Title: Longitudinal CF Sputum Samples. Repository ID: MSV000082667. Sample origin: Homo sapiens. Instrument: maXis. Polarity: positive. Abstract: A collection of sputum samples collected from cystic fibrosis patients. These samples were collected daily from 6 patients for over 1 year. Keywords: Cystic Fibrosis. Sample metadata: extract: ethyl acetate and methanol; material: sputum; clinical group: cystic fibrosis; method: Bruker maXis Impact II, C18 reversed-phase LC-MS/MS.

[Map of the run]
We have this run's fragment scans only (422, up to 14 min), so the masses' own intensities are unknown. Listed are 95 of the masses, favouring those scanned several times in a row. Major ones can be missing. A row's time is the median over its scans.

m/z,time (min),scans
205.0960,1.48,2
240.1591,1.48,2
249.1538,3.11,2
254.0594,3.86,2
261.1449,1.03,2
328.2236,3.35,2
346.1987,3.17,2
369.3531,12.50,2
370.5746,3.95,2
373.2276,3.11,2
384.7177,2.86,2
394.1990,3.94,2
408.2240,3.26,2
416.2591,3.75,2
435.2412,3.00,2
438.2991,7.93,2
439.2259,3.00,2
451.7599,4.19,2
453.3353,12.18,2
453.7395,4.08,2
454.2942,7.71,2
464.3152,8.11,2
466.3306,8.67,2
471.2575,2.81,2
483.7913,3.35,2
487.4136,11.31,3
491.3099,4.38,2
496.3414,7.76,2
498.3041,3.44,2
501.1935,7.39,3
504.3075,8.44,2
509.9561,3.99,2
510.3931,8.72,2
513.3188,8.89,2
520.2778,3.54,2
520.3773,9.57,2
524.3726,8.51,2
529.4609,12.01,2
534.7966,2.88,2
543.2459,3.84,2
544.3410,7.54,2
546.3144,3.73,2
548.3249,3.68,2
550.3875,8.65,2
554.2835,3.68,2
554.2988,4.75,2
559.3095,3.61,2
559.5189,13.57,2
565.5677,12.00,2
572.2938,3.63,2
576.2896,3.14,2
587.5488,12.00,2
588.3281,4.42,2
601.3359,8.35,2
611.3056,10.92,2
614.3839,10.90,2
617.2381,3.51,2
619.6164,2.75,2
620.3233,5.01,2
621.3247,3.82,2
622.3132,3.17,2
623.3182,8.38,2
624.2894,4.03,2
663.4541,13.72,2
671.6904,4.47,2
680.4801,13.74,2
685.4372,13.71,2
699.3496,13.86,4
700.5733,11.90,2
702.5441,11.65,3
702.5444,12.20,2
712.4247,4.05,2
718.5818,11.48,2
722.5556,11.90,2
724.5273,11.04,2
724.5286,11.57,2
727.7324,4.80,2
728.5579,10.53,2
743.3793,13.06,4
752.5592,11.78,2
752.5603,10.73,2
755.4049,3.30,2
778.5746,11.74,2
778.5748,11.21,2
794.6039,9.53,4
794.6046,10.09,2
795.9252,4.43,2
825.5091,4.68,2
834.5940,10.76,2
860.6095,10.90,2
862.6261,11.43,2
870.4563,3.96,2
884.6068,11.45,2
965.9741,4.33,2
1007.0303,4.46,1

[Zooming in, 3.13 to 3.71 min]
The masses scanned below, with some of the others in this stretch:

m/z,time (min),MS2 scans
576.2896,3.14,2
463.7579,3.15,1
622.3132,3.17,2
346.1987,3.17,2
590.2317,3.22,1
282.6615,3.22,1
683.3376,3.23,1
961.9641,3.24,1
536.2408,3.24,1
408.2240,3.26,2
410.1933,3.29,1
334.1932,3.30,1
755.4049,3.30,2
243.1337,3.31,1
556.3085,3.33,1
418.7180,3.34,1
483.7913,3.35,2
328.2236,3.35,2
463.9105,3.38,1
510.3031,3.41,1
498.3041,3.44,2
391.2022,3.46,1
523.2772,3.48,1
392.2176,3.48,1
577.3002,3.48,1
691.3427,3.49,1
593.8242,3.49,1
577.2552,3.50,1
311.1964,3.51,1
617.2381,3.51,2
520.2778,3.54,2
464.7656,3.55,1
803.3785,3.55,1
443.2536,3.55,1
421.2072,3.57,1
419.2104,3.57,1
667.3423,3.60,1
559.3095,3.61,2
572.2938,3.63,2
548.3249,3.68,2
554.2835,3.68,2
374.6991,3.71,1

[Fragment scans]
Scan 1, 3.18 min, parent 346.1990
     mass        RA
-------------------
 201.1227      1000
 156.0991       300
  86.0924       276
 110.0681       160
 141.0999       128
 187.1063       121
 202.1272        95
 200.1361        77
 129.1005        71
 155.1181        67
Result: Likely formula C15H27N3O6 ([M+H]+, ion C15H28N3O6+). (p = 0.97).
Structure candidates for C15H27N3O6 [M+H]+, most likely first: 15% Asp-Ile-Val, CCC(C)C(NC(=O)C(N)CC(=O)O)C(=O)NC(C(=O)O)C(C)C; 12% Asp-Leu-Val, CC(C)CC(NC(=O)C(N)CC(=O)O)C(=O)NC(C(=O)O)C(C)C; 73% not listed
Annotated peaks: 201.1227 C9H17N2O3+; 187.1063 C8H15N2O3+; 155.1181 C8H15N2O+

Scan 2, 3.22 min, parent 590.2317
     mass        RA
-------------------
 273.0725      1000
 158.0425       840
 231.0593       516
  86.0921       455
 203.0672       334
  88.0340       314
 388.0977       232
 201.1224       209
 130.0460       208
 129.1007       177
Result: Likely formula C23H35N5O13 ([M+H]+, ion C23H36N5O13+). (p = 0.91). Likely class: Carboxylic acids and derivatives. This scan alone may not settle the call.
Structure candidates for C23H35N5O13 [M+H]+, most likely first: 17% CCC(C)C(NC(=O)C(CC(=O)O)NC(=O)C(CC(=O)O)NC(=O)C(CC(=O)O)NC(C)=O)C(=O)NC(C)C(=O)O (in silico); 83% not listed
Annotated peaks: 388.0977 C14H18N3O10+; 273.0725 C10H13N2O7+; 231.0593 C6H9N5O5+•; 201.1224 C9H17N2O3+; 158.0425 C4H6N4O3+•

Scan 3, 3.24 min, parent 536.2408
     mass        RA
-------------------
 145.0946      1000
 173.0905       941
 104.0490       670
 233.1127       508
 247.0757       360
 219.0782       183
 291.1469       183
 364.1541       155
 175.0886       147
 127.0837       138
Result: Ion formula probably C21H38N5O9S+. (p = 0.50).
Annotated peaks: 233.1127 C9H17N2O5+; 104.0490 C7H6N+

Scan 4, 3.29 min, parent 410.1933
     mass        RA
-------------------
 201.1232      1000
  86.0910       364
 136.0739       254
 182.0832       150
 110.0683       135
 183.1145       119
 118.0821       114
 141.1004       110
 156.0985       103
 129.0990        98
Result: The ion is C19H28N3O7+. This scan alone may not settle the call.

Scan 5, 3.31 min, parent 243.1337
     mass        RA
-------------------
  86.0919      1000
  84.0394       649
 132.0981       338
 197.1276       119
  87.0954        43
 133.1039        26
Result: Ion formula probably C11H19N2O4+. This scan alone may not settle the call. Much of the strong signal is not assigned to this ion.

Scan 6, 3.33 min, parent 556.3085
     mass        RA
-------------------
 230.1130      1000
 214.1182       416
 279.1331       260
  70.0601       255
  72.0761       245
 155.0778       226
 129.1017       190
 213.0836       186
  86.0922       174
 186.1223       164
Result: Formula: undetermined. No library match.

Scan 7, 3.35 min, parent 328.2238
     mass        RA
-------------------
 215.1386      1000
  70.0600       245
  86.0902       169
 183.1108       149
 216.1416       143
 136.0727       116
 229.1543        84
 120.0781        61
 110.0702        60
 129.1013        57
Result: [M+H]+ of C16H29N3O4; a weak lead is Ile-Pro-Val, CCC(C)C(N)C(=O)N1CCCC1C(=O)NC(C(=O)O)C(C)C or something close to it. (p = 0.52).
Structure candidates for C16H29N3O4 [M+H]+, most likely first: 27% Ile-Pro-Val, CCC(C)C(N)C(=O)N1CCCC1C(=O)NC(C(=O)O)C(C)C; 13% Leu-Pro-Val, CC(C)CC(N)C(=O)N1CCCC1C(=O)NC(C(=O)O)C(C)C; 60% not listed
Annotated peaks: 229.1543 C11H21N2O3+; 215.1386 C10H19N2O3+; 129.1013 C6H13N2O+; 110.0702 C5H8N3+

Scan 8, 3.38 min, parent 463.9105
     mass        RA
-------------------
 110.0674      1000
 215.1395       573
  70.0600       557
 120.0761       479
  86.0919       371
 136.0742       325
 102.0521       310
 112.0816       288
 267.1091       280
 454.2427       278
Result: Formula: undetermined. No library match.

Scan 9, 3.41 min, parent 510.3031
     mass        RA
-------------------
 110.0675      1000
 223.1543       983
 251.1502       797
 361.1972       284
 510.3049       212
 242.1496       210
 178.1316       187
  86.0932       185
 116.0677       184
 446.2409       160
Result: Likely formula C23H39N7O6 ([M+H]+, ion C23H40N7O6+). (p = 0.84).
Annotated peaks: 510.3049 C23H40N7O6+ precursor; 446.2409 C22H32N5O5+; 361.1972 C17H25N6O3+; 251.1502 C12H19N4O2+; 242.1496 C11H20N3O3+

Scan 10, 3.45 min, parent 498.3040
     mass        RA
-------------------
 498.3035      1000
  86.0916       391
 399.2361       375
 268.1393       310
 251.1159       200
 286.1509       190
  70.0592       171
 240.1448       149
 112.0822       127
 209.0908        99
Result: Likely formula C22H39N7O6 ([M+H]+, ion C22H40N7O6+). (p = 0.94).
Structure candidates for C22H39N7O6 [M+H]+, most likely first: 12% CC(C)CC(NC(=O)C(CCCNC(=N)N)NC(=O)C1CCC(=O)N1)C(=O)NC(C(=O)O)C(C)C (in silico); 5% CCC(C)C(NC(=O)C(CCCNC(=N)N)NC(=O)C1CCC(=O)N1)C(=O)NC(C(=O)O)C(C)C (in silico); 83% not listed
Annotated peaks: 498.3035 C22H40N7O6+ precursor; 286.1509 C11H20N5O4+; 268.1393 C11H18N5O3+; 209.0908 C10H13N2O3+

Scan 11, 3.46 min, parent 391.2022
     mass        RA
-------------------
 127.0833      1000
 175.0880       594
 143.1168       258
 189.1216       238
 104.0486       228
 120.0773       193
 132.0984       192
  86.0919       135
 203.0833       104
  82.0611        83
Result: Ion formula probably C16H31N4O5S+. This scan alone may not settle the call.

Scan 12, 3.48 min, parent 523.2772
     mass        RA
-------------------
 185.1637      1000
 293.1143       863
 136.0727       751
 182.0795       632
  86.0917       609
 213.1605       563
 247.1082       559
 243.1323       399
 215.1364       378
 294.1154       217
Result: Ion formula probably C25H39N4O8+. This scan alone may not settle the call.

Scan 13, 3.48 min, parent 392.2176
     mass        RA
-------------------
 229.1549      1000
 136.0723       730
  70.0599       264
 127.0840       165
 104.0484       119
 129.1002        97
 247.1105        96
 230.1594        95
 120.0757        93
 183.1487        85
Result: [M+H]+ of C20H29N3O5; a weak lead is Tyr-Pro-Ile, CCC(C)C(NC(=O)C1CCCN1C(=O)C(N)Cc1ccc(O)cc1)C(=O)O or something close to it. (p = 0.52).
Structure candidates for C20H29N3O5 [M+H]+, most likely first: 10% Tyr-Pro-Ile, CCC(C)C(NC(=O)C1CCCN1C(=O)C(N)Cc1ccc(O)cc1)C(=O)O; 9% Tyr-Pro-Leu, CC(C)CC(NC(=O)C1CCCN1C(=O)C(N)Cc1ccc(O)cc1)C(=O)O; 81% not listed
Annotated peaks: 247.1105 C18H15O+; 229.1549 C11H21N2O3+; 183.1487 C10H19N2O+; 120.0757 C3H10N3O2+; 104.0484 C7H6N+

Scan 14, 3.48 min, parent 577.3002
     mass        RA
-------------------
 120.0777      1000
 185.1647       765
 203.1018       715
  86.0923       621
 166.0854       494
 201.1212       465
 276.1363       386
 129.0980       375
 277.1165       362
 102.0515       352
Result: Formula: undetermined. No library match.

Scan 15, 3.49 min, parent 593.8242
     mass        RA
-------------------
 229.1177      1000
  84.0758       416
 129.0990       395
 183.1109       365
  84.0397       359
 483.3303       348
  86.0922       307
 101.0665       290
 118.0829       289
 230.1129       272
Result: Formula: undetermined. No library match.

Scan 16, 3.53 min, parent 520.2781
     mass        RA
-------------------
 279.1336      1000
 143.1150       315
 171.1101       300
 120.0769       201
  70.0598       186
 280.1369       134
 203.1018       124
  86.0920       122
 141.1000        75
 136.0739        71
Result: Likely formula C25H37N5O7 ([M+H]+, ion C25H38N5O7+). (p = 0.73).
Annotated peaks: 279.1336 C14H19N2O4+; 203.1018 C8H15N2O4+; 120.0769 C3H10N3O2+

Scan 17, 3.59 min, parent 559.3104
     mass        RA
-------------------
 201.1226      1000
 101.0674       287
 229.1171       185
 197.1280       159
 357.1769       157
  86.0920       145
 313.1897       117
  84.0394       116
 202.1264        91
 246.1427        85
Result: Likely formula C24H42N6O9 ([M+H]+, ion C24H43N6O9+). (p = 0.74).
Annotated peaks: 357.1769 C15H25N4O6+; 229.1171 C10H17N2O4+; 201.1226 C9H17N2O3+; 197.1280 C10H17N2O2+

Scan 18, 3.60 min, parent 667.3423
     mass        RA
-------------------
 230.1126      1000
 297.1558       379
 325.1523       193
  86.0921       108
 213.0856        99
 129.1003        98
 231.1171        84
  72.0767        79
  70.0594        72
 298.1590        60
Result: Ion formula probably C29H47N8O10+. (p = 0.54).
Annotated peaks: 230.1126 C9H16N3O4+; 213.0856 C9H13N2O4+

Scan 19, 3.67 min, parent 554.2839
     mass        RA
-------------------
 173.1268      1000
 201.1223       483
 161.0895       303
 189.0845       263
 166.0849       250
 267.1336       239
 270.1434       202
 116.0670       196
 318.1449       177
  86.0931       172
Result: Likely formula C25H39N5O9 ([M+H]+, ion C25H40N5O9+). (p = 0.88).
Structure candidates for C25H39N5O9 [M+H]+, most likely first: 7% CC(C)CC(NC(=O)C(N)CO)C(=O)NC(CO)C(=O)NC(C(=O)NC(Cc1ccccc1)C(=O)O)C(C)O (in silico); 4% CCC(C)C(NC(=O)C(N)CO)C(=O)NC(CO)C(=O)NC(C(=O)NC(Cc1ccccc1)C(=O)O)C(C)O (in silico); 89% not listed
Annotated peaks: 318.1449 C16H20N3O4+; 270.1434 C12H20N3O4+; 267.1336 C13H19N2O4+; 201.1223 C9H17N2O3+; 166.0849 C7H10N4O+•

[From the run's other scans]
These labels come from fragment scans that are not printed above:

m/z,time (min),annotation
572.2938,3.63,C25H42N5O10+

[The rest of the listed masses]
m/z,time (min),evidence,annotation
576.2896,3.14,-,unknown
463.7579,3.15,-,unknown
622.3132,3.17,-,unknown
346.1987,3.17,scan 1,probably C15H27N3O6 [M+H]+
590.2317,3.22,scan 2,probably C23H35N5O13 [M+H]+
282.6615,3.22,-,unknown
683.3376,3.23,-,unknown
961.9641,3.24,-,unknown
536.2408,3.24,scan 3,tentatively C21H38N5O9S+
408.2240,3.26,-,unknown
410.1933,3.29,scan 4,probably C19H28N3O7+
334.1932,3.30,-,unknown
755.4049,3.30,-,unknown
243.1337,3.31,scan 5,tentatively C11H19N2O4+ (the spectrum may be mixed)
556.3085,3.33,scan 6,unknown
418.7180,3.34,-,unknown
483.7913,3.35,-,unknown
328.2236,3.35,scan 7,"tentatively Ile-Pro-Val or an isomer, C16H29N3O4 [M+H]+"
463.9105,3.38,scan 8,unknown
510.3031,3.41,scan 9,probably C23H39N7O6 [M+H]+
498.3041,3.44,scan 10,probably C22H39N7O6 [M+H]+
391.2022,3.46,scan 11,tentatively C16H31N4O5S+
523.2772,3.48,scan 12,tentatively C25H39N4O8+
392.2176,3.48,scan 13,"tentatively Tyr-Pro-Ile or an isomer, C20H29N3O5 [M+H]+"
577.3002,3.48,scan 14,unknown
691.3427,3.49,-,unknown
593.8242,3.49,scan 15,unknown
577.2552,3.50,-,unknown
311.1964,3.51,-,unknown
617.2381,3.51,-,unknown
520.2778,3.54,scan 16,probably C25H37N5O7 [M+H]+
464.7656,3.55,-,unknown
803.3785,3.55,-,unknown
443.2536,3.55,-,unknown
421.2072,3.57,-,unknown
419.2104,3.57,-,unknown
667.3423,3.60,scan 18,tentatively C29H47N8O10+
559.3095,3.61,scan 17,probably C24H42N6O9 [M+H]+
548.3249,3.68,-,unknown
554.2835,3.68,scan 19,probably C25H39N5O9 [M+H]+
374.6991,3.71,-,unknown